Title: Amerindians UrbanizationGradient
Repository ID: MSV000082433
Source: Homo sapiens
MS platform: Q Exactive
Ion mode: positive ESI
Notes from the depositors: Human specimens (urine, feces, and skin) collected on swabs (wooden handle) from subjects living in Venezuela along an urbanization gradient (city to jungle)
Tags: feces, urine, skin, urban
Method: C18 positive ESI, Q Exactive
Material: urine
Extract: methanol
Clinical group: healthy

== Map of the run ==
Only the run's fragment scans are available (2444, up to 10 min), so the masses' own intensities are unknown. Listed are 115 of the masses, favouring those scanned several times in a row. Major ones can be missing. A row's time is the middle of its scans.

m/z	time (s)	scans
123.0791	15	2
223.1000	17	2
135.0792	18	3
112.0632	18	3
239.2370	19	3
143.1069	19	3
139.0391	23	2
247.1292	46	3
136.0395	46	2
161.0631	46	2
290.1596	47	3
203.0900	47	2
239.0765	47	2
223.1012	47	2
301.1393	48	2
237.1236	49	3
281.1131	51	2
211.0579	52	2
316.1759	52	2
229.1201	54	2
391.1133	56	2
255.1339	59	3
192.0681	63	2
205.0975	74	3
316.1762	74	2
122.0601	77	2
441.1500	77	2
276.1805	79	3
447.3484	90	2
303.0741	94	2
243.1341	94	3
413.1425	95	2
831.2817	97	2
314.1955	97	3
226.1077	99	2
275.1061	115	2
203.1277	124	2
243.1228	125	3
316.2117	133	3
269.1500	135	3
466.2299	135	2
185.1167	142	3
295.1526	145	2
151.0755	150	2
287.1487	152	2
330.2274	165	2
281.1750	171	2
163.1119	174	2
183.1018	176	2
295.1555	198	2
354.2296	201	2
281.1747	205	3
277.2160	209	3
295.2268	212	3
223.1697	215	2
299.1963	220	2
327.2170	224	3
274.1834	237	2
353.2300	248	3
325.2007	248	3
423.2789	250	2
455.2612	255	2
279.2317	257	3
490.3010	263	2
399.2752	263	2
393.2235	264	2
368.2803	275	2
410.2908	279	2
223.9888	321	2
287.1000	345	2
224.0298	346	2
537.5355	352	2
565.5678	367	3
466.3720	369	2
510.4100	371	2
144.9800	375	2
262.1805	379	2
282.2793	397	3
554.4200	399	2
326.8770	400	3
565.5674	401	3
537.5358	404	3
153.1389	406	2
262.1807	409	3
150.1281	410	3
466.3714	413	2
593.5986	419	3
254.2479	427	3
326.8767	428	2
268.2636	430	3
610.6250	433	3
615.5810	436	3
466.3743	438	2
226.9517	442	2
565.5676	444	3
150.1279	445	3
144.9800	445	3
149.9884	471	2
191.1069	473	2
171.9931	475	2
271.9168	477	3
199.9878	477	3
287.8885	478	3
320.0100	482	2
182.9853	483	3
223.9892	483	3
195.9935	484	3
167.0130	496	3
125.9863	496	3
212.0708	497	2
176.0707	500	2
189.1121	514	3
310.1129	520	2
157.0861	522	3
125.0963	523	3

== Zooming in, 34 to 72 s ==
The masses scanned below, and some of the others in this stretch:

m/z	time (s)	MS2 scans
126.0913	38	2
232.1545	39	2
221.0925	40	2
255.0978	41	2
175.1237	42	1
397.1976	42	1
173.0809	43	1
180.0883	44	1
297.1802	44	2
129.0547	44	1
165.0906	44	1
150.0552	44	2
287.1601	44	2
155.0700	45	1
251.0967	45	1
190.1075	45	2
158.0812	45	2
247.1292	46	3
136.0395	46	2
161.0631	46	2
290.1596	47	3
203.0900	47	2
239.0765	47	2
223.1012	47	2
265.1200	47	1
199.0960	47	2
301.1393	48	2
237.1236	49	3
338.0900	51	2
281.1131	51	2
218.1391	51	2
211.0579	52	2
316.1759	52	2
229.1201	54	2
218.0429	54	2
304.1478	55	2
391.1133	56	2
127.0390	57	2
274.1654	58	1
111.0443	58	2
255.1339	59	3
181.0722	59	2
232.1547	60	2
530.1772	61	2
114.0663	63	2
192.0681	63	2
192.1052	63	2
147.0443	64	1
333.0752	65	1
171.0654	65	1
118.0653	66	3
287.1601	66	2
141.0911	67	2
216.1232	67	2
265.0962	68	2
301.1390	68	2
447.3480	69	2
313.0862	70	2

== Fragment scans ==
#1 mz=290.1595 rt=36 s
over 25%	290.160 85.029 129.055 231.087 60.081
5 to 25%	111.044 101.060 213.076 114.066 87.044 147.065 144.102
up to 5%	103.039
Losses from the precursor: C3H9N to 231.087. Tentatively the lipid CAR 6:1;O2 (C13H23NO6, [M+H]+).

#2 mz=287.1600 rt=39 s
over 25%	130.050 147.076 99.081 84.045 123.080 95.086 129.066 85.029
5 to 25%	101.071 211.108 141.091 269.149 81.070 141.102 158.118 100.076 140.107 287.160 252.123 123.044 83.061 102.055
Losses from the precursor: H2O to 269.149, C5H7NO3 to 158.118, C6H10O4 to 141.102. Ion C13H23N2O5+, likely [M+H]+ of C13H22N2O5; structure open.

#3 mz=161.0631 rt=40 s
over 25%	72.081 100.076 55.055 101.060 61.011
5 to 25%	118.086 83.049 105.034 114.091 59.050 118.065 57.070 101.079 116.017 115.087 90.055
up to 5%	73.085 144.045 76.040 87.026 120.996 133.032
Ion formula C7H13O2S+; adduct and structure open. This ion alone may not settle the call. Some main peaks are unassigned, so the spectrum may be mixed.

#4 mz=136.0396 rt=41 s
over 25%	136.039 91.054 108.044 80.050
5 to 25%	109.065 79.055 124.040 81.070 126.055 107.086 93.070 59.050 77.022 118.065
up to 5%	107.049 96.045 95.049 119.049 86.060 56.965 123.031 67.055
Losses from the precursor: CO to 108.044. Ion formula C7H6NO2+; adduct and structure open.

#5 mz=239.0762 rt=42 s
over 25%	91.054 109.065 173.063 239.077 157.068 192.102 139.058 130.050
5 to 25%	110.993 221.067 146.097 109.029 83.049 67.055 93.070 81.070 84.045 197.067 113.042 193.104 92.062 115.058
Losses from the precursor: H2O to 221.067, C2H2O to 197.067. Small ions: 130.050 C5H8NO3+, 84.045 C4H6NO+.

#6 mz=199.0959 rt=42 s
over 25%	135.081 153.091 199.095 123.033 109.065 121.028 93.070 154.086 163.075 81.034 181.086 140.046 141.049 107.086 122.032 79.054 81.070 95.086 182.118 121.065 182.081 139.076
Losses from the precursor: H2O to 181.086, 2 H2O to 163.075, CH2O2 to 153.091, CH2O2 + H2O to 135.081. Assigned product ions: 153.091 C9H13O2+, 135.081 C9H11O+. Ion C10H15O4+, likely [M+H]+ of C10H14O4; structure open.

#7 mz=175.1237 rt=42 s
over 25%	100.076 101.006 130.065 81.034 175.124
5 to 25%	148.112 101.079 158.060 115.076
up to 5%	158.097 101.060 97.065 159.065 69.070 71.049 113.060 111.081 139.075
Losses from the precursor: HCN to 148.112, C2H7N to 130.065. Ion formula C11H15N2+; adduct and structure open. This scan alone may not settle the call. Some main peaks are unassigned, so the spectrum may be mixed.

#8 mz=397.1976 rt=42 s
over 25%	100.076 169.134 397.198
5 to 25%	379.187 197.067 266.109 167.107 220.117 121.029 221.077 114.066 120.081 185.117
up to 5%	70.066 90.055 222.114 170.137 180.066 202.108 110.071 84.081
Losses from the precursor: H2O to 379.187. Tentative formulas, best first: C19H29N2O7+, score 0.83. Top candidate: [M+H]+ of C19H28N2O7. Assuming C19H29N2O7+: fragments: 379.187 C19H27N2O6+, 169.134 C9H17N2O+, 100.076 C5H10NO+.

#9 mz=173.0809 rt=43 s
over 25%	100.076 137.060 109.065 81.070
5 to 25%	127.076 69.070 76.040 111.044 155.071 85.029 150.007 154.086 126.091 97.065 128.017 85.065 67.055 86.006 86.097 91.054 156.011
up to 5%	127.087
Losses from the precursor: H2O to 155.071, 2 H2O to 137.060, CH2O2 to 127.076, CH2O2 + H2O to 109.065. Ion formula C8H13O4+; adduct and structure open.

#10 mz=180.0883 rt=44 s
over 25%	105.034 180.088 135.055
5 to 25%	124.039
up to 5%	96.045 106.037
Ion C7H10N5O+, likely [M+H]+ of C7H9N5O; structure open.

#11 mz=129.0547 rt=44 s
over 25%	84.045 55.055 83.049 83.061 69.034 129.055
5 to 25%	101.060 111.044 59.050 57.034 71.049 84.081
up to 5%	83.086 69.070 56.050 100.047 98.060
Losses from the precursor: CO to 101.060, CH2O2 to 83.049, C2H4O2 to 69.034, C2H2O3 to 55.055. Ion C6H9O3+, likely [M+H]+ of C6H8O3; structure open.

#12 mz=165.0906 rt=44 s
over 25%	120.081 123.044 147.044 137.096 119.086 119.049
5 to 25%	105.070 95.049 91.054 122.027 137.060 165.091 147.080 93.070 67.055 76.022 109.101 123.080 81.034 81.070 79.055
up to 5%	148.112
Losses from the precursor: CO to 137.096, C3H6 to 123.044, CH2O2 to 119.086, C2H6O to 119.049. Small ions: 120.081 C8H10N+, 119.086 C9H11+, 105.070 C8H9+, 93.070 C7H9+, 91.054 C7H7+. Commonly read as 120.081 (phenylalanine immonium), 91.054 (benzyl or tropylium), though other structures fit.

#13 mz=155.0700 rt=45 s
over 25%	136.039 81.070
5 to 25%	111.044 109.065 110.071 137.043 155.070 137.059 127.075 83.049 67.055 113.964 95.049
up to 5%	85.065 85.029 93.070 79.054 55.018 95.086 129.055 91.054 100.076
Losses from the precursor: H2O to 137.059, CH2O2 to 109.065, C2H2O3 to 81.070. Ion formula probably C8H11O3+. May be an in-source fragment.

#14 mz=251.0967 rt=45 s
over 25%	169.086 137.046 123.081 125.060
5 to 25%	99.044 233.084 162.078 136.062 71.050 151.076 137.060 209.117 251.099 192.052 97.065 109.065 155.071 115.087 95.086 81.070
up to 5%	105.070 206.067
Small ions: 95.086 C7H11+, 81.070 C6H9+, 71.050 C4H7O+.

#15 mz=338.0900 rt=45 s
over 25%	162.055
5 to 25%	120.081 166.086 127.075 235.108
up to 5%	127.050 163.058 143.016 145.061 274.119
Ion formula probably C15H16NO8+.

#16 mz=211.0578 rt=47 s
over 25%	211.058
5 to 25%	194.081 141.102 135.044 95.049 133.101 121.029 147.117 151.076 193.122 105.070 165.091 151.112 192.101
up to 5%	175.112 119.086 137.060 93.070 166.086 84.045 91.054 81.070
Small ions: 81.070 C6H9+.

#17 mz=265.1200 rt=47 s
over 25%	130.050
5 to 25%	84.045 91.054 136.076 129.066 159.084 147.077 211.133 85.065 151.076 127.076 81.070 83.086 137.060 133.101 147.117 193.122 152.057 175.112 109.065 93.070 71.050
[M+H]+ of C13H16N2O4; best candidate, uncertain: Phenylacetylglutamine, NC(=O)CCC(NC(=O)Cc1ccccc1)C(=O)O. This scan alone may not settle the call.
Structure candidates for C13H16N2O4 [M+H]+, most likely first: 59% Phenylacetylglutamine, NC(=O)CCC(NC(=O)Cc1ccccc1)C(=O)O; 41% other

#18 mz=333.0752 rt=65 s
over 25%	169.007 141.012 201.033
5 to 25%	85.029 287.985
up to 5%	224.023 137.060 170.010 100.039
Losses from the precursor: C5H8O4 to 201.033. Peaks explained: 201.033 C7H9N2O3S+, 169.007 C6H5N2O2S+, 141.012 C5H5N2OS+, 85.029 C4H5O2+. Likely COC(=O)Cc1cn(C2OC(CO)C(O)C2O)c(=S)[nH]c1=O (C12H16N2O7S, [M+H]+).
Structure candidates, most likely first: 74% COC(=O)Cc1cn(C2OC(CO)C(O)C2O)c(=S)[nH]c1=O as [M+H]+; 4% COC(=O)CSc1[nH]c(=O)cc[n+]1C1OC(CO)C(O)C1O as [M+H]+; 22% other

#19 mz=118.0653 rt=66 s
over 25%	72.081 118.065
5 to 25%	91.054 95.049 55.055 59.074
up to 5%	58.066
Losses from the precursor: HCN to 91.054. Ion formula probably C8H8N+.

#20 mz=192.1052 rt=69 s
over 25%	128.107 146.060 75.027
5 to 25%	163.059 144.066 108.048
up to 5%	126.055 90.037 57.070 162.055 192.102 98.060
Fragments: 128.107 C7H14NO+, 75.027 C3H7S+. Ion C8H18NO2S+, likely [M+H]+ of C8H17NO2S; structure open.

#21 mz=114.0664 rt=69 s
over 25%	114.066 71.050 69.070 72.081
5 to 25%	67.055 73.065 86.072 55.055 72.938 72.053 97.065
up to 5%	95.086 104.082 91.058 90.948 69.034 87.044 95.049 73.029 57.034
Losses from the precursor: CO to 86.072. Ion formula probably C4H8N3O+. This scan alone may not settle the call.

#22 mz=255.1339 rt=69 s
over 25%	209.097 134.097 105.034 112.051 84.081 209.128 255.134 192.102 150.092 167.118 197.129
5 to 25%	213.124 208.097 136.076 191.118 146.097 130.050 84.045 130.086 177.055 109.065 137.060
Losses from the precursor: C2H2O to 213.124, CH2O2 to 209.128, CH2O2 + H2O to 191.118. Ion C12H19N2O4+, likely [M+H]+ of C12H18N2O4; structure open.
Structure candidates for C12H18N2O4 [M+H]+, most likely first: 24% pyrraline, NC(CCCCn1c(C=O)ccc1CO)C(=O)O; 76% other

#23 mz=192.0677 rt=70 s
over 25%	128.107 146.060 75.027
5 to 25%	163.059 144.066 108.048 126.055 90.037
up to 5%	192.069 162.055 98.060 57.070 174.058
Fragment formulas: 162.055 C9H8NO2+, 146.060 C9H8NO+, 126.055 C6H8NO2+. Ion C10H10NO3+, likely [M+H]+ of C10H9NO3; structure open. Some main peaks are unassigned, so the spectrum may be mixed.

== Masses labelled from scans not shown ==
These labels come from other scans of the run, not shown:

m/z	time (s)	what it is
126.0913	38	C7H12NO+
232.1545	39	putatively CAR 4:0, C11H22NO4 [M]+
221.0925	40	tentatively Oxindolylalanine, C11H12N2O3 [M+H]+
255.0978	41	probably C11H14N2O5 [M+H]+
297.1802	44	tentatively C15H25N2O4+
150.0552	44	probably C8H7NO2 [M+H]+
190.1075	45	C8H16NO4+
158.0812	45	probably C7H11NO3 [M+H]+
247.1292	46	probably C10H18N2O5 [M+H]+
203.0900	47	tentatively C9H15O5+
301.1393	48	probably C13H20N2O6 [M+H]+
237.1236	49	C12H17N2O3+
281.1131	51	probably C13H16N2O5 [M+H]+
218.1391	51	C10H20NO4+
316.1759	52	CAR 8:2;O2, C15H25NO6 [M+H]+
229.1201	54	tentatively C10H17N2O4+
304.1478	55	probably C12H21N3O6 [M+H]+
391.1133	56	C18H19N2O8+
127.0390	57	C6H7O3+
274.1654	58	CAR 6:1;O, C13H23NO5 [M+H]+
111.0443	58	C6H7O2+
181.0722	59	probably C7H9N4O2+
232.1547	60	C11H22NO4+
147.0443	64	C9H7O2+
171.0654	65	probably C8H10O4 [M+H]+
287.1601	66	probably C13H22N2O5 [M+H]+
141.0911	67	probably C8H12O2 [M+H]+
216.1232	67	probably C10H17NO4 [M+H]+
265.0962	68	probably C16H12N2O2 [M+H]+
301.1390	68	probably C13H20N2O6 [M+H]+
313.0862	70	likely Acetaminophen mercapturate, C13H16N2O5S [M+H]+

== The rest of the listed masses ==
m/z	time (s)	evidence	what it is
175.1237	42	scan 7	probably C11H15N2+ (the spectrum may be mixed)
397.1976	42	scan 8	no label
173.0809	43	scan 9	C8H13O4+
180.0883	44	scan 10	probably C7H9N5O [M+H]+
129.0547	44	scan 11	probably C6H8O3 [M+H]+
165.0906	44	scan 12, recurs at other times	no label (perhaps background, or a peak's tail)
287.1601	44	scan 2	probably C13H22N2O5 [M+H]+
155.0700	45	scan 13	tentatively C8H11O3+
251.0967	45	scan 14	no label
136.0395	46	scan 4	probably C7H6NO2+
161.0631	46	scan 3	probably C7H13O2S+ (the spectrum may be mixed)
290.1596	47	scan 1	tentatively CAR 6:1;O2, C13H23NO6 [M+H]+
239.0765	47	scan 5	no label
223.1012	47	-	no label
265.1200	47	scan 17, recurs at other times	tentatively Phenylacetylglutamine, C13H16N2O4 [M+H]+ (perhaps background, or a peak's tail)
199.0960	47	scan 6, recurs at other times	probably C10H14O4 [M+H]+ (perhaps background, or a peak's tail)
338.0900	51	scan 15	tentatively C15H16NO8+
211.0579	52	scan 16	no label
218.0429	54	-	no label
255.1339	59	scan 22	probably C12H18N2O4 [M+H]+
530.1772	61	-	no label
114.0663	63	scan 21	tentatively C4H8N3O+
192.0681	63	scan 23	probably C10H9NO3 [M+H]+ (the spectrum may be mixed)
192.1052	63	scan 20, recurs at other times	probably C8H17NO2S [M+H]+ (perhaps background, or a peak's tail)
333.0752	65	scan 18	likely COC(=O)Cc1cn(C2OC(CO)C(O)C2O)c(=S)[nH]c1=O, C12H16N2O7S [M+H]+
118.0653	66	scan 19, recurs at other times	tentatively C8H8N+ (perhaps background, or a peak's tail)
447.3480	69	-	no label